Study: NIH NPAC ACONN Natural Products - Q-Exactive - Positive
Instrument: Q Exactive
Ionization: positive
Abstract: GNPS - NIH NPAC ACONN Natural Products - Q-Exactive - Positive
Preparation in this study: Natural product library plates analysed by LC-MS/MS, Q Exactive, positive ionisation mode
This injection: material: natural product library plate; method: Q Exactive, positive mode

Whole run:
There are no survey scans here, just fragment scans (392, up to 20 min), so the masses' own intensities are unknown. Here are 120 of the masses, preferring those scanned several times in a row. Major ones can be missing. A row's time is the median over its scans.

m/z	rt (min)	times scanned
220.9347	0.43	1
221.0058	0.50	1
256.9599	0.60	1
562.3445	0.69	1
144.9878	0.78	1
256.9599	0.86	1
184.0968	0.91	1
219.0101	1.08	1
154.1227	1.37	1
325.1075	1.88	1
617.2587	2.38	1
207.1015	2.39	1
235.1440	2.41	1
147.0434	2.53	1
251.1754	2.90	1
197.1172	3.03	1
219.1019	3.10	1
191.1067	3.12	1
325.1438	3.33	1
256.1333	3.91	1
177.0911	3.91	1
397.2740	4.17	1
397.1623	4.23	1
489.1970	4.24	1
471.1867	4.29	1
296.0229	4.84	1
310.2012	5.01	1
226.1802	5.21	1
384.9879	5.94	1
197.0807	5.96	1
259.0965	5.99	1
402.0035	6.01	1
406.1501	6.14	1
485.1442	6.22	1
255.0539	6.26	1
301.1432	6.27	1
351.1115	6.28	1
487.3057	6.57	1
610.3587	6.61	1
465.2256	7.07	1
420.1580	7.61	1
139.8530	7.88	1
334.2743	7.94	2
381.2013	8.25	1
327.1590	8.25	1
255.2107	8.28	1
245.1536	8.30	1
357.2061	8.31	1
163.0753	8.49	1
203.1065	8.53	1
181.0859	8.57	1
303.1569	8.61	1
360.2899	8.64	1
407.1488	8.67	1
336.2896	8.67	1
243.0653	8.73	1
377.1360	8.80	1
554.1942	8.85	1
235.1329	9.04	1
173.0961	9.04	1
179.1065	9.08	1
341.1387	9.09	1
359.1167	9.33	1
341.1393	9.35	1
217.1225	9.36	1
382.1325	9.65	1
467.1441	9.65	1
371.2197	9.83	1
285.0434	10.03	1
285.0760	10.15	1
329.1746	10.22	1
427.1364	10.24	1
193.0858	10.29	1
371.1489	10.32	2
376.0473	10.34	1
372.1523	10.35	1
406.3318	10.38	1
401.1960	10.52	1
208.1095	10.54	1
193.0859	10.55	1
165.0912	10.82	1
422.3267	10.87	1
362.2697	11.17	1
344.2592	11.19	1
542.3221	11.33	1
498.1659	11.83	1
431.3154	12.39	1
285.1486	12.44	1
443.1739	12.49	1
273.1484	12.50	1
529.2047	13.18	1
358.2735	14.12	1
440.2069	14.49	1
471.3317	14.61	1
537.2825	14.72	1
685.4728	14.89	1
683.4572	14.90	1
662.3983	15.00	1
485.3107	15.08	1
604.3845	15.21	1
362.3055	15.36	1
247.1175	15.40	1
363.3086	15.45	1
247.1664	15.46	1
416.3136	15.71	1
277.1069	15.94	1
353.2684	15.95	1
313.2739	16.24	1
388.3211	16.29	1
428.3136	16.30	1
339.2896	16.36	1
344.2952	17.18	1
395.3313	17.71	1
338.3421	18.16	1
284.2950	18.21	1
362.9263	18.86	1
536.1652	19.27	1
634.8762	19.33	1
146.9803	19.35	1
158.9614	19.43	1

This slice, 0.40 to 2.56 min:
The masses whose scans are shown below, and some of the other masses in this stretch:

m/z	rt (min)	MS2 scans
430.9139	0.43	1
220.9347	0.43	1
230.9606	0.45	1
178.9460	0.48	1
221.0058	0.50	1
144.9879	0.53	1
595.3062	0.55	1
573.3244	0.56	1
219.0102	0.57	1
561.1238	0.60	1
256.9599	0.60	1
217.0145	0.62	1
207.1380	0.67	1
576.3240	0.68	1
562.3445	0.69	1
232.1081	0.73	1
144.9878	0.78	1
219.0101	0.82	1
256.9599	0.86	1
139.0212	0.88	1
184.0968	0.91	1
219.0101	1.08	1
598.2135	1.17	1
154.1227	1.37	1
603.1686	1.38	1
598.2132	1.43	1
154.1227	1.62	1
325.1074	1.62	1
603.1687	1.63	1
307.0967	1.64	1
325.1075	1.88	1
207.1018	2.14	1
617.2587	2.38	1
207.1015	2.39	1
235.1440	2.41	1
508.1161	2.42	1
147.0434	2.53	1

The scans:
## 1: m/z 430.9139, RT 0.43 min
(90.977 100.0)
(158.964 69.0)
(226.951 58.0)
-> Reads as salt cluster ion.

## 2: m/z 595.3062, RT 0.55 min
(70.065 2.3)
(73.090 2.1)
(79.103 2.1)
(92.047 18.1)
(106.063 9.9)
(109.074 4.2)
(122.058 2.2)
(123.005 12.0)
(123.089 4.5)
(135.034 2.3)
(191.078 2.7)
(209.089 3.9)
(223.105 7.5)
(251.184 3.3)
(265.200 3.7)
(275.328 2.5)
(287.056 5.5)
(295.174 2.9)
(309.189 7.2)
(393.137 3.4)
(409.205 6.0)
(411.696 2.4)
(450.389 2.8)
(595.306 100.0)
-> 1,11,21-trihydroxy-1,6,11,16,21,26-hexazacyclohentriacontane-2,5,12,15,22,25-hexone, C25H44N6O9, [M+Na]+, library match (level 2). SMILES O=C1CCC(=O)N(O)CCCCCNC(=O)CCC(=O)N(O)CCCCNC(=O)CCC(=O)N(O)CCCCN1. Belongs to Phenylpropanoids and polyketides / Macrolactams.
Peak formulas, by exact mass: 595.306 C25H44N6NaO9+ (precursor); 393.137 C12H21N6O9+; 309.189 C10H25N6O5+; 265.200 C12H26N4NaO+; 251.184 C11H24N4NaO+; 223.105 C9H16N2NaO3+; 209.089 C8H14N2NaO3+; 123.089 C5H12N2Na+; 123.005 C4H4NaO3+; 109.074 C4H10N2Na+; 106.063 C5H9NNa+; 92.047 C4H7NNa+

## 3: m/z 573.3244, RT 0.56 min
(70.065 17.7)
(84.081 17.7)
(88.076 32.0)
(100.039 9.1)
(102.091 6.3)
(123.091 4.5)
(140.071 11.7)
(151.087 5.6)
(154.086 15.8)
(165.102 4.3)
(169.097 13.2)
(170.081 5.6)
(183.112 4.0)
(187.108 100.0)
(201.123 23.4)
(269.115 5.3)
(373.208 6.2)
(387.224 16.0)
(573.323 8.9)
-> Appears at about the same time as scan 2, and the two masses fit one molecule, C25H44N6O9, as [M+Na]+ there and [M+H]+ here. 1,11,21-trihydroxy-1,6,11,16,21,26-hexazacyclohentriacontane-2,5,12,15,22,25-hexone, C25H44N6O9, [M+H]+, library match (level 2). SMILES O=C1CCC(=O)N(O)CCCCCNC(=O)CCC(=O)N(O)CCCCNC(=O)CCC(=O)N(O)CCCCN1. (Phenylpropanoids and polyketides > Macrolactams).
Peak formulas, by exact mass: 573.323 C25H45N6O9+ (precursor); 387.224 C17H31N4O6+; 373.208 C16H29N4O6+; 269.115 C13H13N6O+; 201.123 C9H17N2O3+; 187.108 C8H15N2O3+; 183.112 C9H15N2O2+; 170.081 C8H12NO3+; 169.097 C8H13N2O2+; 165.102 C9H13N2O+; 154.086 C8H12NO2+; 151.087 C8H11N2O+; 140.071 C7H10NO2+; 123.091 C7H11N2+; 102.091 C5H12NO+; 100.039 C4H6NO2+; 88.076 C4H10NO+; 84.081 C5H10N+; 70.065 C4H8N+

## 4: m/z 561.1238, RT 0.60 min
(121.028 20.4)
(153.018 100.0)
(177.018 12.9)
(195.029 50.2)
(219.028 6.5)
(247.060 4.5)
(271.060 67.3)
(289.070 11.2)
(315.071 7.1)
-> Level 2: C26H24O14 | [M+H]+ | O=C(OC1C(c2c(O)cc(O)c(C(=O)c3ccc(O)cc3)c2O)OC(CO)C(O)C1O)c1cc(O)c(O)c(O)c1. (Organic oxygen compounds > Organooxygen compounds).
Peak formulas, by exact mass: 289.070 C15H13O6+; 271.060 C15H11O5+; 247.060 C13H11O5+ (piece *c1c(O)cc(O)c(C(=O)c2ccc(O)cc2)c1O); 219.028 C11H7O5+; 195.029 C9H7O5+; 177.018 C9H5O4+; 153.018 C7H5O4+ (piece *C(=O)c1cc(O)c(O)c(O)c1); 121.028 C7H5O2+ (piece *C(=O)c1ccc(O)cc1)

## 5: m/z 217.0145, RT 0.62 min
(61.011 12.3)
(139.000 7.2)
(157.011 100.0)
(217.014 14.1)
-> Best ion formula, uncertain: C6H10NaO5S+. This spectrum alone may not be enough to confirm it.
Peak formulas, by exact mass: 217.014 C6H10NaO5S+ (precursor); 157.011 C4H6NaO5+ (loss of C2H4S); 139.000 C4H4NaO4+ (loss of C2H6OS); 61.011 C2H5S+

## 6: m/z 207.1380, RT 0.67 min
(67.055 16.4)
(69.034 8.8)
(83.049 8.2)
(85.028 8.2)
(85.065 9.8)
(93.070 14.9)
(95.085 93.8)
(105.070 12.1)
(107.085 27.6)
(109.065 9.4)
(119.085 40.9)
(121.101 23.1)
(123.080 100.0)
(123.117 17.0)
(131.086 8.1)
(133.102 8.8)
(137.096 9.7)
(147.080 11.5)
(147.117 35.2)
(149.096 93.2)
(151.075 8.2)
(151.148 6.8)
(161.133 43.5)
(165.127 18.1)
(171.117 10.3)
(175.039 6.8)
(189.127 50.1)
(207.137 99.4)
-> Composition C13H19O2+; not identified further.
Possible structures for C13H18O2 [M+H]+ (probability): 4-Oxo-b-ionone, CC(=O)C=CC1=C(C)C(=O)CCC1(C)C (8%); 3,5,5-trimethyl-4-[(E)-3-oxobut-1-enyl]cyclohex-2-en-1-one, CC(=O)C=CC1C(C)=CC(=O)CC1(C)C (5%); other (87%)
Peak formulas, by exact mass: 207.137 C13H19O2+ (precursor); 189.127 C13H17O+ (loss of H2O); 171.117 C13H15+ (loss of 2 H2O); 165.127 C11H17O+ (loss of C2H2O); 161.133 C12H17+ (loss of CH2O2); 151.148 C11H19+ (loss of C2O2); 151.075 C9H11O2+ (loss of C4H8); 149.096 C10H13O+ (loss of C3H6O); 147.117 C11H15+ (loss of C2H4O2); 147.080 C10H11O+ (loss of C3H8O); 137.096 C9H13O+ (loss of C4H6O); 133.102 C10H13+ (loss of C3H6O2); 131.086 C10H11+ (loss of C3H8O2); 123.117 C9H15+ (loss of C4H4O2); 123.080 C8H11O+ (loss of C5H8O); 121.101 C9H13+ (loss of C4H6O2); 119.085 C9H11+ (loss of C4H8O2); 109.065 C7H9O+ (loss of C6H10O); 107.085 C8H11+; 105.070 C8H9+; 95.085 C7H11+; 93.070 C7H9+; 85.065 C5H9O+; 85.028 C4H5O2+; 83.049 C5H7O+; 69.034 C4H5O+; 67.055 C5H7+

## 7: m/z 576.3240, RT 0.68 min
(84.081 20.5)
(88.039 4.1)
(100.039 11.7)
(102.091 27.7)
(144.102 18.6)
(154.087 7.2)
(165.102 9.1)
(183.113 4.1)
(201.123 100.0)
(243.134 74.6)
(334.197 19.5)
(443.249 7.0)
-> Neutral formula C25H45N5O10 ([M+H]+); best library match MFO-1, SMILES CC(=O)N(O)CCCCCNC(=O)CCC(=O)N(O)CCCCCNC(=O)CCC(=O)N(O)CCCCC(=O)O. Belongs to Lipids and lipid-like molecules / Fatty Acyls.
Peak formulas, by exact mass: 443.249 C20H35N4O7+; 334.197 C14H28N3O6+ (piece *N(O)CCCCCNC(=O)CCC(=O)N(O)CCCCC(=O)O); 243.134 C11H19N2O4+ (piece *C(=O)CCC(=O)NCCCCCN(O)C(C)=O); 201.123 C9H17N2O3+ (piece *CC(=O)NCCCCCN(O)C(C)=O); 183.113 C9H15N2O2+; 165.102 C9H13N2O+; 154.087 C8H12NO2+; 144.102 C7H14NO2+ (piece *CCCCCN(O)C(C)=O); 102.091 C5H12NO+; 100.039 C4H6NO2+; 88.039 C3H6NO2+; 84.081 C5H10N+

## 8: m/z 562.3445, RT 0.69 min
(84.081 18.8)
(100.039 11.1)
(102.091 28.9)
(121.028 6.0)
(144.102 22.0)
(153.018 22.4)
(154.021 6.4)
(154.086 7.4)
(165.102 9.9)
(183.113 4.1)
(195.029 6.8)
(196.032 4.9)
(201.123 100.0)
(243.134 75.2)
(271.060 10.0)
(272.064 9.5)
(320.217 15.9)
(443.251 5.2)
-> Likely CC(=O)N(O)CCCCCNC(=O)CCC(=O)N(O)CCCCCNC(=O)CCC(=O)N(O)CCCCCO (C25H47N5O9, [M+H]+). Likely class: Fatty Acyls.
Possible structures for C25H47N5O9 [M+H]+ (probability): CC(=O)N(O)CCCCCNC(=O)CCC(=O)N(O)CCCCCNC(=O)CCC(=O)N(O)CCCCCO (71%); other (29%)
Peak formulas, by exact mass: 443.251 C20H35N4O7+; 320.217 C14H30N3O5+; 271.060 C15H11O5+; 243.134 C11H19N2O4+; 201.123 C9H17N2O3+ (piece *CC(=O)NCCCCCN(O)C(C)=O); 195.029 C9H7O5+; 183.113 C9H15N2O2+; 165.102 C9H13N2O+; 154.086 C8H12NO2+; 153.018 C7H5O4+; 144.102 C7H14NO2+ (piece *CCCCCN(O)C(C)=O); 121.028 C7H5O2+; 102.091 C5H12NO+; 100.039 C4H6NO2+; 84.081 C5H10N+

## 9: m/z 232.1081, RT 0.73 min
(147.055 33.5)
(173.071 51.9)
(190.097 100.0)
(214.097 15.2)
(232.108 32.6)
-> Likely formula C12H13N3O2 ([M+H]+, ion C12H14N3O2+).
Possible structures for C12H13N3O2 [M+H]+ (probability): N-[1-(4-oxo-3H-quinazolin-2-yl)ethyl]acetamide, CC(=O)NC(C)c1nc2ccccc2c(=O)[nH]1 (12%); other (88%)
Peak formulas, by exact mass: 232.108 C12H14N3O2+ (precursor); 214.097 C12H12N3O+ (loss of H2O); 190.097 C10H12N3O+ (loss of C2H2O); 173.071 C10H9N2O+ (loss of C2H5NO); 147.055 C8H7N2O+ (loss of C4H7NO)

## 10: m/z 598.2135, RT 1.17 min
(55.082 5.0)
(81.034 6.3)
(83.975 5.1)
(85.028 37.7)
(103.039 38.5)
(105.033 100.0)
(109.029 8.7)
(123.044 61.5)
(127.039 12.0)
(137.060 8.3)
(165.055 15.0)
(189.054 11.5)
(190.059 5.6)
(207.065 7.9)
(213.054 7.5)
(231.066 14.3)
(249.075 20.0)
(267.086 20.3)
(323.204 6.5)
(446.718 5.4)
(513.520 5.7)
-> C27H32O14, [M+NH4]+, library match (level 2). SMILES O=C(OCC1OC(Oc2ccc(O)cc2COC(=O)C2(O)C(O)CCC(O)C2O)C(O)C(O)C1O)c1ccccc1 Regioisomers cannot be ruled out by MS2. (Organic oxygen compounds / Organooxygen compounds).
Peak formulas, by exact mass: 267.086 C13H15O6+; 249.075 C13H13O5+; 231.066 C13H11O4+; 213.054 C13H9O3+; 207.065 C11H11O4+; 189.054 C11H9O3+; 165.055 C9H9O3+; 137.060 C8H9O2+; 127.039 C6H7O3+; 123.044 C7H7O2+; 109.029 C6H5O2+; 105.033 C7H5O+; 103.039 C4H7O3+; 85.028 C4H5O2+; 81.034 C5H5O+

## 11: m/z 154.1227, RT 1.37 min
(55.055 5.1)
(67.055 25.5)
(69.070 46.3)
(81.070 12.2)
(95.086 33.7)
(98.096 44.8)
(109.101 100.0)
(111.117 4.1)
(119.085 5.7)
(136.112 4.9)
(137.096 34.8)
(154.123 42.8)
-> Likely formula C9H15NO ([M+H]+, ion C9H16NO+).
Peak formulas, by exact mass: 154.123 C9H16NO+ (precursor); 137.096 C9H13O+ (loss of NH3); 136.112 C9H14N+ (loss of H2O); 119.085 C9H11+ (loss of H2O + NH3); 111.117 C8H15+ (loss of HNCO); 109.101 C8H13+ (loss of CH3NO); 98.096 C6H12N+ (loss of C3H4O); 95.086 C7H11+ (loss of C2H5NO); 81.070 C6H9+ (loss of C3H7NO); 69.070 C5H9+ (loss of C4H7NO); 67.055 C5H7+ (loss of C4H9NO); 55.055 C4H7+ (loss of C5H9NO)

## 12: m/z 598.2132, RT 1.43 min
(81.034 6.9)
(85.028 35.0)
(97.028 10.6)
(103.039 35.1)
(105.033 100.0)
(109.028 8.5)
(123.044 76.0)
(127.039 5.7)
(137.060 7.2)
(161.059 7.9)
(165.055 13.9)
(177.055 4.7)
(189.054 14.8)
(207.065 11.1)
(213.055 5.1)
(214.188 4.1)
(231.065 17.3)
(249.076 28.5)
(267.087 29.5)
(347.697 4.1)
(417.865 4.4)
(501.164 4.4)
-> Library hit: O=C(OCC1OC(Oc2ccc(O)cc2COC(=O)C2(O)C(O)CCC(O)C2O)C(O)C(O)C1O)c1ccccc1; C27H32O14; [M+NH4]+. Isomers are not excluded. Belongs to Organic oxygen compounds / Organooxygen compounds.
Peak formulas, by exact mass: 267.087 C13H15O6+; 249.076 C13H13O5+; 231.065 C13H11O4+; 213.055 C13H9O3+; 207.065 C11H11O4+; 189.054 C11H9O3+; 177.055 C10H9O3+; 165.055 C9H9O3+; 161.059 C10H9O2+; 137.060 C8H9O2+; 127.039 C6H7O3+; 123.044 C7H7O2+; 109.028 C6H5O2+; 105.033 C7H5O+; 103.039 C4H7O3+; 97.028 C5H5O2+; 85.028 C4H5O2+; 81.034 C5H5O+

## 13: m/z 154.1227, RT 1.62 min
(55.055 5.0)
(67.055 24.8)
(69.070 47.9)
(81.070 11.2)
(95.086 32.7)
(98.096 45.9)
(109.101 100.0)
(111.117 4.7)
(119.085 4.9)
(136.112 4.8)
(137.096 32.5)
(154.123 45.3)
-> Likely formula C9H15NO ([M+H]+, ion C9H16NO+).
Peak formulas, by exact mass: 154.123 C9H16NO+ (precursor); 137.096 C9H13O+ (loss of NH3); 136.112 C9H14N+ (loss of H2O); 119.085 C9H11+ (loss of H2O + NH3); 111.117 C8H15+ (loss of HNCO); 109.101 C8H13+ (loss of CH3NO); 98.096 C6H12N+ (loss of C3H4O); 95.086 C7H11+ (loss of C2H5NO); 81.070 C6H9+ (loss of C3H7NO); 69.070 C5H9+ (loss of C4H7NO); 67.055 C5H7+ (loss of C4H9NO); 55.055 C4H7+ (loss of C5H9NO)

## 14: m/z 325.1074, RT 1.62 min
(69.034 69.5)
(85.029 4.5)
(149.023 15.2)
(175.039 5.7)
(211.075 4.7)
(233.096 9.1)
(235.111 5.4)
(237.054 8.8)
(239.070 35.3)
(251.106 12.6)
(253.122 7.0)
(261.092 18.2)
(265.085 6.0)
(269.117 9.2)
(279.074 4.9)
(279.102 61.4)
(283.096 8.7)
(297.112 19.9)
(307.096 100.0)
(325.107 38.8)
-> Composition C19H17O5+; not identified further. Likely class: Tetralins.
Peak formulas, by exact mass: 325.107 C19H17O5+ (precursor); 307.096 C19H15O4+ (loss of H2O); 297.112 C18H17O4+ (loss of CO); 283.096 C17H15O4+ (loss of C2H2O); 279.102 C18H15O3+ (loss of CH2O2); 269.117 C17H17O3+ (loss of C2O2); 261.092 C18H13O2+ (loss of CH2O2 + H2O); 253.122 C17H17O2+ (loss of C2O3); 251.106 C17H15O2+ (loss of C2H2O3); 239.070 C15H11O3+ (loss of C4H6O2); 237.054 C15H9O3+ (loss of C4H8O2); 235.111 C17H15O+ (loss of C2H2O4); 233.096 C17H13O+ (loss of C2H4O4); 211.075 C14H11O2+; 175.039 C10H7O3+; 149.023 C8H5O3+; 85.029 C4H5O2+; 69.034 C4H5O+

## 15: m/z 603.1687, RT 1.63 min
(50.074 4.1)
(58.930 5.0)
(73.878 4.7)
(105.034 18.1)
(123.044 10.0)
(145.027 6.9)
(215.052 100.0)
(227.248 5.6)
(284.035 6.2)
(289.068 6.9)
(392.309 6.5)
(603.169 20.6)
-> [M+Na]+ of C27H32O14; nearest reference O=C(OCC1OC(Oc2ccc(O)cc2COC(=O)C2(O)C(O)CCC(O)C2O)C(O)C(O)C1O)c1ccccc1, or a close isomer. Class: Organic oxygen compounds > Organooxygen compounds.
Peak formulas, by exact mass: 603.169 C27H32NaO14+ (precursor); 289.068 C13H14NaO6+; 215.052 C7H12NaO6+; 145.027 C7H6NaO2+; 123.044 C7H7O2+; 105.034 C7H5O+

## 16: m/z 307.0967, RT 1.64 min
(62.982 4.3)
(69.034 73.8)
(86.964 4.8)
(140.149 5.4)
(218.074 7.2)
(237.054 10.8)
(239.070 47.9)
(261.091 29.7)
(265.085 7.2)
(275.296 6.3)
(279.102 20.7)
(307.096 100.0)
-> Composition C19H15O4+; not identified further.
Peak formulas, by exact mass: 307.096 C19H15O4+ (precursor); 279.102 C18H15O3+ (loss of CO); 265.085 C17H13O3+ (loss of C2H2O); 261.091 C18H13O2+ (loss of CH2O2); 239.070 C15H11O3+ (loss of C4H4O); 237.054 C15H9O3+ (loss of C4H6O); 69.034 C4H5O+

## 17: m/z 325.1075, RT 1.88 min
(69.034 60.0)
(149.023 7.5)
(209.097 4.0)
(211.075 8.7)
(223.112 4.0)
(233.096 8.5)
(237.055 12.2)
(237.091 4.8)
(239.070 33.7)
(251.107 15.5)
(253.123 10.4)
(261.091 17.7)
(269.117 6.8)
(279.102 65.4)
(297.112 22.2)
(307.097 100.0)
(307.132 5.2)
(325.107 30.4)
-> Likely formula C19H20O7 ([M+H-2H2O]+, ion C19H17O5+). Likely class: Tetralins.
Possible structures (probability): CC1CC(=O)C2C(O)(C1)CC(O)C13OC21C(=O)c1cccc(O)c1C3O as [M+H-2H2O]+ (30%); Elmycin B, CC1CC(=O)C2=C(C1)C1OC1C1(O)C2C(=O)c2cccc(O)c2C1O as [M+H-H2O]+ (8%); Gardenomycin B, CC1CC(=O)C2=C(C1)C1OC3c4c(O)cccc4C(=O)C2C3(O)C1O as [M+H-H2O]+ (4%); CC1CC(=O)C2=C(CCC3(O)C(=O)c4c(O)cccc4C(=O)C23)C1O as [M+H-H2O]+ (3%); other (55%)
Peak formulas, by exact mass: 325.107 C19H17O5+ (precursor); 307.097 C19H15O4+ (loss of H2O); 297.112 C18H17O4+ (loss of CO); 279.102 C18H15O3+ (loss of CH2O2); 269.117 C17H17O3+ (loss of C2O2); 261.091 C18H13O2+ (loss of CH2O2 + H2O); 253.123 C17H17O2+ (loss of C2O3); 251.107 C17H15O2+ (loss of C2H2O3); 239.070 C15H11O3+ (loss of C4H6O2); 237.091 C16H13O2+ (loss of C3H4O3); 237.055 C15H9O3+ (loss of C4H8O2); 233.096 C17H13O+ (loss of C2H4O4); 223.112 C16H15O+; 211.075 C14H11O2+; 209.097 C15H13O+; 149.023 C8H5O3+; 69.034 C4H5O+

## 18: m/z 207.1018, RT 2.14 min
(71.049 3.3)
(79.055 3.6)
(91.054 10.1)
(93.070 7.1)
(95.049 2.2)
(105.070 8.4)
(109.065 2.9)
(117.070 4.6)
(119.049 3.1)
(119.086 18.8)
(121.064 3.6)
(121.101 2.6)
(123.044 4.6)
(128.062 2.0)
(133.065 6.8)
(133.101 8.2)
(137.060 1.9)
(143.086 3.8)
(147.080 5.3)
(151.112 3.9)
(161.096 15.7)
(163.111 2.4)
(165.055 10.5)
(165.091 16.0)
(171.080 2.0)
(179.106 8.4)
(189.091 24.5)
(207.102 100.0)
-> Composition C12H15O3+; not identified further.
Peak formulas, by exact mass: 207.102 C12H15O3+ (precursor); 189.091 C12H13O2+ (loss of H2O); 179.106 C11H15O2+ (loss of CO); 171.080 C12H11O+ (loss of 2 H2O); 165.091 C10H13O2+ (loss of C2H2O); 165.055 C9H9O3+ (loss of C3H6); 163.111 C11H15O+ (loss of CO2); 161.096 C11H13O+ (loss of CH2O2); 151.112 C10H15O+ (loss of C2O2); 147.080 C10H11O+ (loss of C2H4O2); 143.086 C11H11+ (loss of CH2O2 + H2O); 137.060 C8H9O2+ (loss of C4H6O); 133.101 C10H13+ (loss of C2H2O3); 133.065 C9H9O+ (loss of C3H6O2); 123.044 C7H7O2+ (loss of C5H8O); 121.101 C9H13+ (loss of C3H2O3); 121.064 C8H9O+ (loss of C4H6O2); 119.086 C9H11+ (loss of C3H4O3); 119.049 C8H7O+ (loss of C4H8O2); 117.070 C9H9+ (loss of C3H6O3); 109.065 C7H9O+ (loss of C5H6O2); 105.070 C8H9+; 95.049 C6H7O+; 93.070 C7H9+; 91.054 C7H7+; 79.055 C6H7+; 71.049 C4H7O+

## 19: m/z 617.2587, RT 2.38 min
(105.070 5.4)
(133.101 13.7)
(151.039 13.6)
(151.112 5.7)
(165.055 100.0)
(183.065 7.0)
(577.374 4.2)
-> Low-mass fragments fit 133.101 C10H13+, 105.070 C8H9+.

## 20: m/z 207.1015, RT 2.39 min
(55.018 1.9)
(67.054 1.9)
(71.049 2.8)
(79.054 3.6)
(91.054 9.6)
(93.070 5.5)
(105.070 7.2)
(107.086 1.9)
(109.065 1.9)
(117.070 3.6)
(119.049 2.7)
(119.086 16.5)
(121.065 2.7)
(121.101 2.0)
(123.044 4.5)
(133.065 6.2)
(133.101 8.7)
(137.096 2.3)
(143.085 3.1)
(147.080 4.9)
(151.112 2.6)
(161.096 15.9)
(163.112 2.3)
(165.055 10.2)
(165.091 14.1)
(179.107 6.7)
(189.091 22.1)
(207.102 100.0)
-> Composition C12H15O3+; not identified further.
Peak formulas, by exact mass: 207.102 C12H15O3+ (precursor); 189.091 C12H13O2+ (loss of H2O); 179.107 C11H15O2+ (loss of CO); 165.091 C10H13O2+ (loss of C2H2O); 165.055 C9H9O3+ (loss of C3H6); 163.112 C11H15O+ (loss of CO2); 161.096 C11H13O+ (loss of CH2O2); 151.112 C10H15O+ (loss of C2O2); 147.080 C10H11O+ (loss of C2H4O2); 143.085 C11H11+ (loss of CH2O2 + H2O); 137.096 C9H13O+ (loss of C3H2O2); 133.101 C10H13+ (loss of C2H2O3); 133.065 C9H9O+ (loss of C3H6O2); 123.044 C7H7O2+ (loss of C5H8O); 121.101 C9H13+ (loss of C3H2O3); 121.065 C8H9O+ (loss of C4H6O2); 119.086 C9H11+ (loss of C3H4O3); 119.049 C8H7O+ (loss of C4H8O2); 117.070 C9H9+ (loss of C3H6O3); 109.065 C7H9O+ (loss of C5H6O2); 107.086 C8H11+; 105.070 C8H9+; 93.070 C7H9+; 91.054 C7H7+; 79.054 C6H7+; 71.049 C4H7O+; 67.054 C5H7+; 55.018 C3H3O+

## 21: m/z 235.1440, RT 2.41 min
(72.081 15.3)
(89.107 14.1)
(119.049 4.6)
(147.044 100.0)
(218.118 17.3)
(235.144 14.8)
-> Composition C13H19N2O2+; not identified further. Likely class: Cinnamic acids and derivatives.
Peak formulas, by exact mass: 235.144 C13H19N2O2+ (precursor); 218.118 C13H16NO2+ (loss of NH3); 147.044 C9H7O2+ (loss of C4H12N2); 119.049 C8H7O+; 89.107 C4H13N2+; 72.081 C4H10N+

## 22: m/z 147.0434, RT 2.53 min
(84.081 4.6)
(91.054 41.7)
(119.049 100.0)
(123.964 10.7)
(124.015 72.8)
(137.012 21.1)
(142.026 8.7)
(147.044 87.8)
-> Losses from the precursor: CO to 119.049. Low-mass fragments fit 91.054 C7H7+.

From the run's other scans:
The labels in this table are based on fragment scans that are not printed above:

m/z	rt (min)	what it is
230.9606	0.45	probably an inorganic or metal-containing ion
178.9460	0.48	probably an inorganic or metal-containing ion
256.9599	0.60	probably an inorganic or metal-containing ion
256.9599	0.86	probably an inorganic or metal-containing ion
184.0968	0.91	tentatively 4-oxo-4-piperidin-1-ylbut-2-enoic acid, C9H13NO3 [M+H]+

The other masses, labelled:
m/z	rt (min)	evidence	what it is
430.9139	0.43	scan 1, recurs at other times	probably a salt cluster ion (perhaps background, or a peak's tail)
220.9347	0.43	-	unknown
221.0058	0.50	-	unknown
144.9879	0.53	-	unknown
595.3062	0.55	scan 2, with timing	probably [M+Na]+ of the molecule that gives 573.3244 (C25H44N6O9)
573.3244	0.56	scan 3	putatively 1,11,21-trihydroxy-1,6,11,16,21,26-hexazacyclohentriacontane-2,5,12,15,22,25-hexone, C25H44N6O9 [M+H]+
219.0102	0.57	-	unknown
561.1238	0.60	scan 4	putatively O=C(OC1C(c2c(O)cc(O)c(C(=O)c3ccc(O)cc3)c2O)OC(CO)C(O)C1O)c1cc(O)c(O)c(O)c1, C26H24O14 [M+H]+
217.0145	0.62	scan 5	tentatively C6H10NaO5S+
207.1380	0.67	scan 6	C13H19O2+
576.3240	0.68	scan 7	putatively MFO-1, C25H45N5O10 [M+H]+
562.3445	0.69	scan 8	likely CC(=O)N(O)CCCCCNC(=O)CCC(=O)N(O)CCCCCNC(=O)CCC(=O)N(O)CCCCCO, C25H47N5O9 [M+H]+
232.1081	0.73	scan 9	probably C12H13N3O2 [M+H]+
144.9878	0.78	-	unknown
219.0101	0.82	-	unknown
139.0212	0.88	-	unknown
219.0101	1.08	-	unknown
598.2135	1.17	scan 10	putatively O=C(OCC1OC(Oc2ccc(O)cc2COC(=O)C2(O)C(O)CCC(O)C2O)C(O)C(O)C1O)c1ccccc1 or an isomer, C27H32O14 [M+NH4]+
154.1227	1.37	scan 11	probably C9H15NO [M+H]+
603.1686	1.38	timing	probably [M+Na]+ of the molecule that gives 598.2132 (C27H32O14)
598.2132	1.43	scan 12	putatively O=C(OCC1OC(Oc2ccc(O)cc2COC(=O)C2(O)C(O)CCC(O)C2O)C(O)C(O)C1O)c1ccccc1 or an isomer, C27H32O14 [M+NH4]+
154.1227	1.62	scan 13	probably C9H15NO [M+H]+
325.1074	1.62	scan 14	C19H17O5+
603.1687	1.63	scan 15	tentatively O=C(OCC1OC(Oc2ccc(O)cc2COC(=O)C2(O)C(O)CCC(O)C2O)C(O)C(O)C1O)c1ccccc1 or an isomer, C27H32O14 [M+Na]+
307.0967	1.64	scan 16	C19H15O4+
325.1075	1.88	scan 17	probably C19H20O7 [M+H-2H2O]+
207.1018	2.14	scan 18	C12H15O3+
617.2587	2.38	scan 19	unknown
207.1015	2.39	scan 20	C12H15O3+
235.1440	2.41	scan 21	C13H19N2O2+
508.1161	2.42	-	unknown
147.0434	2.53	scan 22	unknown

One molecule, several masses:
- At 0.56 min, 2 masses probably come from one molecule, putatively 1,11,21-trihydroxy-1,6,11,16,21,26-hexazacyclohentriacontane-2,5,12,15,22,25-hexone (C25H44N6O9): 573.3244 [M+H]+ and 595.3062 [M+Na]+.
- At 1.43 min, 2 masses probably come from one molecule, putatively O=C(OCC1OC(Oc2ccc(O)cc2COC(=O)C2(O)C(O)CCC(O)C2O)C(O)C(O)C1O)c1ccccc1 or an isomer (C27H32O14): 598.2132 [M+NH4]+ and 603.1686 [M+Na]+.